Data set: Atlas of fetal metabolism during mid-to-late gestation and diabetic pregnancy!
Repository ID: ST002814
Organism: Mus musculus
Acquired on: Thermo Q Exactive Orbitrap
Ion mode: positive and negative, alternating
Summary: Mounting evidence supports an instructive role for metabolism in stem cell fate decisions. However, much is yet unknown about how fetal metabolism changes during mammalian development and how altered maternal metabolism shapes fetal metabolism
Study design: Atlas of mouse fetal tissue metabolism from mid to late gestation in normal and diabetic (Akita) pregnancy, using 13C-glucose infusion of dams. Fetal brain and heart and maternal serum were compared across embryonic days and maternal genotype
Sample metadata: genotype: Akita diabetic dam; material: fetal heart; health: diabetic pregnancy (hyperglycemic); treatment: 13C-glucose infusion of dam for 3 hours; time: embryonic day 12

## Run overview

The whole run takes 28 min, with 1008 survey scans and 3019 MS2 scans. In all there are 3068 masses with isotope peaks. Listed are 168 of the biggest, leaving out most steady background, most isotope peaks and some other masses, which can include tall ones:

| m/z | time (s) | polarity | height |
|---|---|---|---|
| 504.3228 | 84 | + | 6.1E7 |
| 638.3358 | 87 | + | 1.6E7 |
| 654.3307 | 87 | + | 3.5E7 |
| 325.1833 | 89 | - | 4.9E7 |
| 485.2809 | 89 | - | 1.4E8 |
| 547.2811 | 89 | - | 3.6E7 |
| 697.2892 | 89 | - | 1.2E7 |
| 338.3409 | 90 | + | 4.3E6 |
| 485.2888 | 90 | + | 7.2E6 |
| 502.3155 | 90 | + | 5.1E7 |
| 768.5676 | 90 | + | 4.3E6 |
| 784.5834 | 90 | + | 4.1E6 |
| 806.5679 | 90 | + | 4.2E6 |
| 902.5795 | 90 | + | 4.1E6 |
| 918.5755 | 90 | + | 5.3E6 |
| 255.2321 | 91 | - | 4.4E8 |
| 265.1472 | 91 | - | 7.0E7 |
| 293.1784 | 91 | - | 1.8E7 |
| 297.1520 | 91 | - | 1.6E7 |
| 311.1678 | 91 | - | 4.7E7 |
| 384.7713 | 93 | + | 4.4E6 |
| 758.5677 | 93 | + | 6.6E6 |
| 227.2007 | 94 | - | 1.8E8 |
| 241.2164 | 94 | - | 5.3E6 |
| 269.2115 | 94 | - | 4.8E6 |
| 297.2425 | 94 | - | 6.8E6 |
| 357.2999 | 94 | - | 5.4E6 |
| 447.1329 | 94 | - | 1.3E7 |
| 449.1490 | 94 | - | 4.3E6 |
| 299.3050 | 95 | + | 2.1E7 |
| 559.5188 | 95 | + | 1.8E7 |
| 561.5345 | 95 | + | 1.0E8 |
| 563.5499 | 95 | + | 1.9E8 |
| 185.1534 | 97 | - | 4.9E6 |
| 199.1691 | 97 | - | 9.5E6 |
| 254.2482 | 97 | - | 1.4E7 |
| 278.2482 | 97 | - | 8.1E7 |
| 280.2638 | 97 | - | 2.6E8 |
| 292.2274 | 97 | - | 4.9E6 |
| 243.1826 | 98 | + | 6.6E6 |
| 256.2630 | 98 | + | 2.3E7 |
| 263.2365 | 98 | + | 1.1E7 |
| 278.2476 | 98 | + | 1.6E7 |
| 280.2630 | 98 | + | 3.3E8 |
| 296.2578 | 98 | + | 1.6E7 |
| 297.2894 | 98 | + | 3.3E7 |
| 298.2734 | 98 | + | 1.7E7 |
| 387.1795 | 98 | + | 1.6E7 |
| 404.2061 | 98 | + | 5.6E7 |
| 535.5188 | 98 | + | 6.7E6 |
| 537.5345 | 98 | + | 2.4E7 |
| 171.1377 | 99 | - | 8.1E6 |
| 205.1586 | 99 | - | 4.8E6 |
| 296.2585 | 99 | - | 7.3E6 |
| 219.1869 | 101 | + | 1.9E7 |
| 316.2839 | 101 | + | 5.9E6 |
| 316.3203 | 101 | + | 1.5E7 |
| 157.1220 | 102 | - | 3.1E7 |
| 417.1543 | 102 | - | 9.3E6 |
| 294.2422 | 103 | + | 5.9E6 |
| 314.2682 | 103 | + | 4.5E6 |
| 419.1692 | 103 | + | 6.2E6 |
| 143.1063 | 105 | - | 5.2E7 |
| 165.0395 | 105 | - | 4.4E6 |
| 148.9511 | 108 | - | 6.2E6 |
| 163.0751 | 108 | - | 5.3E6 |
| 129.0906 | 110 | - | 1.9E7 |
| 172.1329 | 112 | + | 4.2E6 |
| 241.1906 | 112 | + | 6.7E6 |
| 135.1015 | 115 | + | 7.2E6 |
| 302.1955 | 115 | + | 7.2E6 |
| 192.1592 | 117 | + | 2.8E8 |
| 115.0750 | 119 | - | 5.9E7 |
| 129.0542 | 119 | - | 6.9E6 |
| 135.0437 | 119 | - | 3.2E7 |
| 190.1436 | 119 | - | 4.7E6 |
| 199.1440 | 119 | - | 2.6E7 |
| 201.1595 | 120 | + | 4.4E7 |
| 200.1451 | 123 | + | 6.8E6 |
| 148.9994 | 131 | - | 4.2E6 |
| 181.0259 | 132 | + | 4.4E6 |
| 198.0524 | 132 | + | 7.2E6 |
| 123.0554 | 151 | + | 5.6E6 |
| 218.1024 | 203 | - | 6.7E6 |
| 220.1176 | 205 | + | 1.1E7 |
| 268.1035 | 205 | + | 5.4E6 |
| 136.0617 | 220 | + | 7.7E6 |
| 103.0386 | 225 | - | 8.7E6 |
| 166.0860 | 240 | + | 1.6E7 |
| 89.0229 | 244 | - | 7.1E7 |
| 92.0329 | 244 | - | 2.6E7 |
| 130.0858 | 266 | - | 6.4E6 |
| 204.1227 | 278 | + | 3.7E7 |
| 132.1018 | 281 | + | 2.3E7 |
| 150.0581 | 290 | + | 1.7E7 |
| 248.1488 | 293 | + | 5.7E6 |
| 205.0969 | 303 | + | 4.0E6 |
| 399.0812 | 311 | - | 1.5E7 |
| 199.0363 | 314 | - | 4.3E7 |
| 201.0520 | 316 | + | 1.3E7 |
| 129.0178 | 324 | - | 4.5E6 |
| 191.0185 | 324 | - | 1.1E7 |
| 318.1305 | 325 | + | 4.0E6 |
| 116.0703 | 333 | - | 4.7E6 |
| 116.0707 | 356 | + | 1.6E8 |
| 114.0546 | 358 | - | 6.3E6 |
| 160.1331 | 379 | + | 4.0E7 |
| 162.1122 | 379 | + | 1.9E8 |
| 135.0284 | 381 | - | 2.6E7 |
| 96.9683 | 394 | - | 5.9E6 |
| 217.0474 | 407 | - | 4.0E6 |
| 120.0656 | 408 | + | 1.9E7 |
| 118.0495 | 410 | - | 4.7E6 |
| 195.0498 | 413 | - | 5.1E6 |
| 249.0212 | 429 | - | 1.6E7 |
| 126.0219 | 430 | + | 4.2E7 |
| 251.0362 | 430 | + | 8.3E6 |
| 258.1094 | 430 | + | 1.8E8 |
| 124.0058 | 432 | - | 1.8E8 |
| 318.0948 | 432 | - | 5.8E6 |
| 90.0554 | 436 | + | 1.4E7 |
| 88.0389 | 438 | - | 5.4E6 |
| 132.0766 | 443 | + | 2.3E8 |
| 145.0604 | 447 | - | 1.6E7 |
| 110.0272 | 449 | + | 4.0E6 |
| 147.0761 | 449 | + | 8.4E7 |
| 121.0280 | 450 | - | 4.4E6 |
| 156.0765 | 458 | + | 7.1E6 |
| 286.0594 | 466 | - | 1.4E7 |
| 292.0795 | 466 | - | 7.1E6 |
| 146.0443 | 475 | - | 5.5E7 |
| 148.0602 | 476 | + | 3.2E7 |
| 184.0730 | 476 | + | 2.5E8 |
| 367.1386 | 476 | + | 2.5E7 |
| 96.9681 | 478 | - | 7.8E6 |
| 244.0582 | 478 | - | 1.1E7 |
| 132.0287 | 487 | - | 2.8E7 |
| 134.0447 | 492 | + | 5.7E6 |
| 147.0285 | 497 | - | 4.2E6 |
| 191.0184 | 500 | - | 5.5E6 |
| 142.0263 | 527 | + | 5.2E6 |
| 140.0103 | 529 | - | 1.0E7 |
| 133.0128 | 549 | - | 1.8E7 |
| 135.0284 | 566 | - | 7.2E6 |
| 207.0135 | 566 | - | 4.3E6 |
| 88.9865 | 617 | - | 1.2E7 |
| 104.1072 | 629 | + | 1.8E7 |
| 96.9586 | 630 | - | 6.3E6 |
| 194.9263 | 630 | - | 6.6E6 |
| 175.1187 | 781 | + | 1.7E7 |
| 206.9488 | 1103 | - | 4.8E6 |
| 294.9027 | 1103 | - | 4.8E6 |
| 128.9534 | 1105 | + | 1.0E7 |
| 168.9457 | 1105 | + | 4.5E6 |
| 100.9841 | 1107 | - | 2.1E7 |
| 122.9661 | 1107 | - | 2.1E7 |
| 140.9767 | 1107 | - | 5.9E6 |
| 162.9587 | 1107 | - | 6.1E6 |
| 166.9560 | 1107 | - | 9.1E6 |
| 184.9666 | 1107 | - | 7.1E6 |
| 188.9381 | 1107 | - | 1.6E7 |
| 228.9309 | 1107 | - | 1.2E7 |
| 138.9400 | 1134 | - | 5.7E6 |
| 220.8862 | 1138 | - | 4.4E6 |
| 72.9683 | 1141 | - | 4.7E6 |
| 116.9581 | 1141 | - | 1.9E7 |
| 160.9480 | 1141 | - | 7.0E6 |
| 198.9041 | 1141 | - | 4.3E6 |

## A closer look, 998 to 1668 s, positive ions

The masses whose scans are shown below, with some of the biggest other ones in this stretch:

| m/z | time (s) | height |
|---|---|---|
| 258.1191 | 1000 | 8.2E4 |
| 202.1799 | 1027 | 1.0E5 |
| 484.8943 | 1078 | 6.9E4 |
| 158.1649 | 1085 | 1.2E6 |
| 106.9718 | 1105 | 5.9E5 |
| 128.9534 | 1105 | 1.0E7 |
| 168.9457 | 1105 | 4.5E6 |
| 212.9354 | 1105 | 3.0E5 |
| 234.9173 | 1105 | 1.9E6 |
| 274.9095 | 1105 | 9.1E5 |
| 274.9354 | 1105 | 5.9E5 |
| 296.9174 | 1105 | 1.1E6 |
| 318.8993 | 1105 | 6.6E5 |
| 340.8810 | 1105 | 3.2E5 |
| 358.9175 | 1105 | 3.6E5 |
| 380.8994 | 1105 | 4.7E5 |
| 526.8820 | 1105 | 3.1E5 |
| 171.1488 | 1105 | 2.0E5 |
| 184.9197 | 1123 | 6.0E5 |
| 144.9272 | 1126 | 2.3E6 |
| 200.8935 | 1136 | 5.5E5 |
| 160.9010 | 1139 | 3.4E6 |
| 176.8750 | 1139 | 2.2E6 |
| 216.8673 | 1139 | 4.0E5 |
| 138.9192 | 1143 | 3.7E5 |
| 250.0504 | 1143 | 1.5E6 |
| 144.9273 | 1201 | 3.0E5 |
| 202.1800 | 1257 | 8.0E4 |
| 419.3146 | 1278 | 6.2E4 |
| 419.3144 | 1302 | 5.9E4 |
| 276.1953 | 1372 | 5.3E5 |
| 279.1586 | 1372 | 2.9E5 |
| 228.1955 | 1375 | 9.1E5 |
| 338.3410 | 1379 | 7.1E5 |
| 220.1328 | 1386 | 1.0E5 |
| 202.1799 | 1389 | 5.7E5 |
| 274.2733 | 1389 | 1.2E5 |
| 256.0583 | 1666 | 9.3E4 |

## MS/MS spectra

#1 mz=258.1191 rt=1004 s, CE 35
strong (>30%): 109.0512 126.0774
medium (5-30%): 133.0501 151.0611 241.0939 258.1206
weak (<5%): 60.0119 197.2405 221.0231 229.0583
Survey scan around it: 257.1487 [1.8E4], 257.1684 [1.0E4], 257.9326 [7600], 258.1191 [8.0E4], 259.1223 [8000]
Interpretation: Tentatively N=C(N)c1ncn(C2OC(CO)C(O)C2O)c1N or a related isomer (C9H15N5O4, [M+H]+).
Chance of each structure for C9H15N5O4 [M+H]+: N=C(N)c1ncn(C2OC(CO)C(O)C2O)c1N 41%; something else 59%
Annotated peaks: m/z 109.0512 C4H5N4+; m/z 133.0501 C5H9O4+; m/z 151.0611 C6H7N4O+; m/z 241.0939 C9H13N4O4+ (NH3 lost); m/z 258.1206 C9H16N5O4+ precursor

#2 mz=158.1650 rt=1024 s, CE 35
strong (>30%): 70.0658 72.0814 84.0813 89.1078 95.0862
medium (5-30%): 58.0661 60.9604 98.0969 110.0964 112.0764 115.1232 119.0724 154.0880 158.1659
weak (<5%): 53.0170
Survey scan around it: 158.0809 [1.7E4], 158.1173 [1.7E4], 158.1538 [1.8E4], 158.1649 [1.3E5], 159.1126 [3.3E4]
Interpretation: Likely formula C8H19N3 ([M+H]+, ion C8H20N3+). Likely class: Organonitrogen compounds.
Chance of each structure for C8H19N3 [M+H]+: NCC=CCNCCCCN (in silico) 15%; CNCCCNCC=CCN (in silico) 3%; something else 82%
Annotated peaks: m/z 58.0661 C3H8N+; m/z 70.0658 C4H8N+ (C4H12N2 lost); m/z 72.0814 C4H10N+ (C4H10N2 lost); m/z 84.0813 C5H10N+ (C3H10N2 lost); m/z 89.1078 C4H13N2+ (C4H7N lost); m/z 98.0969 C6H12N+ (C2H8N2 lost); m/z 115.1232 C6H15N2+ (C2H5N lost); m/z 158.1659 C8H20N3+ precursor

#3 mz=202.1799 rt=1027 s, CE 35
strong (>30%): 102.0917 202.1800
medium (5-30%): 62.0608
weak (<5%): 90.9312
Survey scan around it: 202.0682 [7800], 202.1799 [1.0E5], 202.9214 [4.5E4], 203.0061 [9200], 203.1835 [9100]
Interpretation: Ion formula C11H24NO2+; adduct and structure open.
Chance of each structure for C11H23NO2 [M+H]+: 4-Hydroxy-1-(2-hydroxyethyl)-2,2,6,6-tetramethylpiperidine, CC1(C)CC(O)CC(C)(C)N1CCO 35%; something else 65%
Annotated peaks: m/z 62.0608 C2H8NO+; m/z 102.0917 C5H12NO+; m/z 202.1800 C11H24NO2+ precursor

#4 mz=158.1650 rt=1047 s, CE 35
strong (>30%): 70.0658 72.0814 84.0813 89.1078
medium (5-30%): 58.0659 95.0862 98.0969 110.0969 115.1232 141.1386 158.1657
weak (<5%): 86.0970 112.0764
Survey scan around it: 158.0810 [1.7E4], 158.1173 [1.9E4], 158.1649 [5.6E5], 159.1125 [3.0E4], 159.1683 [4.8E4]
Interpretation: Likely formula C8H19N3 ([M+H]+, ion C8H20N3+). Likely class: Organonitrogen compounds.
Chance of each structure for C8H19N3 [M+H]+: NCC=CCNCCCCN (in silico) 15%; CNCCCNCC=CCN (in silico) 3%; something else 82%
Annotated peaks: m/z 58.0659 C3H8N+; m/z 70.0658 C4H8N+ (C4H12N2 lost); m/z 72.0814 C4H10N+ (C4H10N2 lost); m/z 84.0813 C5H10N+ (C3H10N2 lost); m/z 89.1078 C4H13N2+ (C4H7N lost); m/z 98.0969 C6H12N+ (C2H8N2 lost); m/z 115.1232 C6H15N2+ (C2H5N lost); m/z 141.1386 C8H17N2+ (NH3 lost); m/z 158.1657 C8H20N3+ precursor

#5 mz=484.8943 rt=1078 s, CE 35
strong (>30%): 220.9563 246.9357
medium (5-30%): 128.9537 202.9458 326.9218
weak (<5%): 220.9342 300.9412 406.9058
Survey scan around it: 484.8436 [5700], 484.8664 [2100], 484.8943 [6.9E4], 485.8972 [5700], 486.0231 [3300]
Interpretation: Reads as inorganic or metal-containing ion.

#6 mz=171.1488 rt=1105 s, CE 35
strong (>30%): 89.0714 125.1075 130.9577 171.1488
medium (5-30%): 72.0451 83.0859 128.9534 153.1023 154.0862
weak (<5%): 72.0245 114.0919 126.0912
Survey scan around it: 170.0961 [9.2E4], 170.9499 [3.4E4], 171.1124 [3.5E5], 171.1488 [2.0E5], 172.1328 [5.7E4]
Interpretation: Likely formula C9H18N2O ([M+H]+, ion C9H19N2O+).
Chance of each structure for C9H18N2O [M+H]+: 3-Cyclohexyl-1,1-dimethylurea, CN(C)C(=O)NC1CCCCC1 21%; something else 79%
Annotated peaks: m/z 72.0451 C3H6NO+ (C6H13N lost); m/z 83.0859 C6H11+ (C3H8N2O lost); m/z 89.0714 C3H9N2O+ (C6H10 lost); m/z 125.1075 C7H13N2+ (C2H6O lost); m/z 171.1488 C9H19N2O+ precursor

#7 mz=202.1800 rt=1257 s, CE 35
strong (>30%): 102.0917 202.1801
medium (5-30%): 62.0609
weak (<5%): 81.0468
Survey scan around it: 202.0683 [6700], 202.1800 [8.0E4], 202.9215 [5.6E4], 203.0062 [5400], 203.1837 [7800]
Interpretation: Ion formula C11H24NO2+; adduct and structure open.
Chance of each structure for C11H23NO2 [M+H]+: 4-Hydroxy-1-(2-hydroxyethyl)-2,2,6,6-tetramethylpiperidine, CC1(C)CC(O)CC(C)(C)N1CCO 35%; something else 65%
Annotated peaks: m/z 62.0609 C2H8NO+; m/z 102.0917 C5H12NO+; m/z 202.1801 C11H24NO2+ precursor

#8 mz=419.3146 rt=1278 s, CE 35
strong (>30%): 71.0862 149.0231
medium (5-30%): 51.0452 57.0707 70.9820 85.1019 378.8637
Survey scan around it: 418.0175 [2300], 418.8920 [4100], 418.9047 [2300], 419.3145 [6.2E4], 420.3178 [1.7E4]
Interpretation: Ion formula C26H43O4+; adduct and structure open.
Annotated peaks: m/z 57.0707 C4H9+; m/z 71.0862 C5H11+; m/z 85.1019 C6H13+; m/z 149.0231 C8H5O3+

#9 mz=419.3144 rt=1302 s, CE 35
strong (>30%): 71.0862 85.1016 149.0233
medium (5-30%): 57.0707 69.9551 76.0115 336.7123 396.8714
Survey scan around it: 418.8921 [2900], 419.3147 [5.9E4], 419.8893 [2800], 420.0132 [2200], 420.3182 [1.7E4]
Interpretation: Ion formula C26H43O4+; adduct and structure open.
Annotated peaks: m/z 57.0707 C4H9+; m/z 71.0862 C5H11+; m/z 85.1016 C6H13+; m/z 149.0233 C8H5O3+

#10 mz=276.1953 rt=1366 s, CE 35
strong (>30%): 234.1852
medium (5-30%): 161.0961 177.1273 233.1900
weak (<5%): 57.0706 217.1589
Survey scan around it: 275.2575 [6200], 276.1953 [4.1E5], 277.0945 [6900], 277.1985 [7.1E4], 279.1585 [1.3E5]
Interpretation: Ion formula C17H26NO2+; adduct and structure open.
Annotated peaks: m/z 57.0706 C4H9+; m/z 161.0961 C11H13O+; m/z 177.1273 C12H17O+ (C5H9NO lost); m/z 217.1589 C15H21O+ (C2H5NO lost); m/z 233.1900 C16H25O+ (HNCO lost); m/z 234.1852 C15H24NO+ (C2H2O lost)

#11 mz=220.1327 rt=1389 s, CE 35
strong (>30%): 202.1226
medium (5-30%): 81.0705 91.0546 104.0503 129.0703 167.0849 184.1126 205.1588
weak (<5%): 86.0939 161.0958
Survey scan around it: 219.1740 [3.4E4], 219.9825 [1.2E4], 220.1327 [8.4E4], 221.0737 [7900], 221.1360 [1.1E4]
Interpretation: Likely formula C13H17NO2 ([M+H]+, ion C13H18NO2+).
Chance of each structure for C13H17NO2 [M+H]+: N=C(CCCCCC(=O)O)c1ccccc1 (in silico) 17%; something else 83%
Annotated peaks: m/z 81.0705 C6H9+; m/z 91.0546 C7H7+; m/z 104.0503 C7H6N+; m/z 129.0703 C10H9+ (C3H9NO2 lost); m/z 161.0958 C11H13O+ (C2H5NO lost); m/z 167.0849 C13H11+ (2 H2O + NH3 lost); m/z 184.1126 C13H14N+ (2 H2O lost); m/z 202.1226 C13H16NO+ (H2O lost)

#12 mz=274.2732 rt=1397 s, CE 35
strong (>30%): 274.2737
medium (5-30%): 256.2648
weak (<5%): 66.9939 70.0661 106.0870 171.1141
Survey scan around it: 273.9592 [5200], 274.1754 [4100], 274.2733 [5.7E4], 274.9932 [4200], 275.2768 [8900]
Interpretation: Ion formula C16H36NO2+; adduct and structure open.
Chance of each structure for C16H35NO2 [M+H]+: Lauryldiethanolamine, CCCCCCCCCCCCN(CCO)CCO 38%; something else 62%
Annotated peaks: m/z 70.0661 C4H8N+; m/z 106.0870 C4H12NO2+; m/z 256.2648 C16H34NO+ (H2O lost); m/z 274.2737 C16H36NO2+ precursor

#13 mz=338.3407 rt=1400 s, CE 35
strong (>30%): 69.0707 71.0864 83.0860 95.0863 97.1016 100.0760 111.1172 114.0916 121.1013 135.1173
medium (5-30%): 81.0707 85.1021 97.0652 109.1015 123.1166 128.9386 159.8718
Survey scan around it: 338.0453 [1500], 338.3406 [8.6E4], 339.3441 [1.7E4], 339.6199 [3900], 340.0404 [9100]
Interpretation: Likely formula C22H43NO ([M+H]+, ion C22H44NO+).
Annotated peaks: m/z 69.0707 C5H9+; m/z 71.0864 C5H11+; m/z 81.0707 C6H9+; m/z 83.0860 C6H11+; m/z 85.1021 C6H13+; m/z 95.0863 C7H11+; m/z 97.0652 C6H9O+; m/z 97.1016 C7H13+; m/z 100.0760 C5H10NO+; m/z 109.1015 C8H13+; m/z 111.1172 C8H15+; m/z 114.0916 C6H12NO+; m/z 121.1013 C9H13+; m/z 123.1166 C9H15+; m/z 135.1173 C10H15+

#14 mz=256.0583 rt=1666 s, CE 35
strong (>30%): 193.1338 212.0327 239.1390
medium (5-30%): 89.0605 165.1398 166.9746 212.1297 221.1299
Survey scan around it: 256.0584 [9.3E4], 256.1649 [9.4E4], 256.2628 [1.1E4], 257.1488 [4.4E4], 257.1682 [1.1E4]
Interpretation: Fragments with one fitting formula: 89.0605 C4H9O2+. The spectrum may be mixed.

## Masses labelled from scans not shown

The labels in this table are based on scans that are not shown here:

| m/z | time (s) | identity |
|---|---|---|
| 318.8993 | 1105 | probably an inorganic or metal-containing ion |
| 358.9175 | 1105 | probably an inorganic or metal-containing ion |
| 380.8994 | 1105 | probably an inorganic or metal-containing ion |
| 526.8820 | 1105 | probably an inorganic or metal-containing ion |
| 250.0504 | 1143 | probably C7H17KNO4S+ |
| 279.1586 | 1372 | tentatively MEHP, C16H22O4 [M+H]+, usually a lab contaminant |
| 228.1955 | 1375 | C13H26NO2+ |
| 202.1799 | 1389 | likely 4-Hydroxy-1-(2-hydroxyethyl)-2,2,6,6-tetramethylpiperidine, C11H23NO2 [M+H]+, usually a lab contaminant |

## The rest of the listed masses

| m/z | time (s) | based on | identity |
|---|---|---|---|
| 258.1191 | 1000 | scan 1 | tentatively N=C(N)c1ncn(C2OC(CO)C(O)C2O)c1N or an isomer, C9H15N5O4 [M+H]+ |
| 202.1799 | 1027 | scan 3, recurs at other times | C11H24NO2+ (perhaps background, or a peak's tail) |
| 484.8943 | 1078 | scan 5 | probably an inorganic or metal-containing ion |
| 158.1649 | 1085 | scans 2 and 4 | probably C8H19N3 [M+H]+ |
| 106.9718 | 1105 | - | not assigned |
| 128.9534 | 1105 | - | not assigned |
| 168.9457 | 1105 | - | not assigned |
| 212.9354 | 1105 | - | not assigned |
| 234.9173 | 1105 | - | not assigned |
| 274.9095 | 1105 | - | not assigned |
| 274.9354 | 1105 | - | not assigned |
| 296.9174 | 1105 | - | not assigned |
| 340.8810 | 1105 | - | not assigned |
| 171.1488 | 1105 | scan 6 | probably C9H18N2O [M+H]+ |
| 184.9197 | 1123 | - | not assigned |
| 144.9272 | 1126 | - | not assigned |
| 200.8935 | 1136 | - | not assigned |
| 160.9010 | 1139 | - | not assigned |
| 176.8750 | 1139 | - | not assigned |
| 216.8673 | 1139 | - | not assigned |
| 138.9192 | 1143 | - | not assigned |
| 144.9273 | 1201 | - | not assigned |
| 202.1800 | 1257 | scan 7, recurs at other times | C11H24NO2+ (perhaps background, or a peak's tail) |
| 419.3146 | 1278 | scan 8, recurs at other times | C26H43O4+ (perhaps background, or a peak's tail) |
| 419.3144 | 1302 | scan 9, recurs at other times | C26H43O4+ (perhaps background, or a peak's tail) |
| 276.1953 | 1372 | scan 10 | C17H26NO2+ |
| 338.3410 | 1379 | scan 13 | probably C22H43NO [M+H]+ |
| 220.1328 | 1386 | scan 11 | probably C13H17NO2 [M+H]+ |
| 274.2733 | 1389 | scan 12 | C16H36NO2+ |
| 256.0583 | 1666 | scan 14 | not assigned |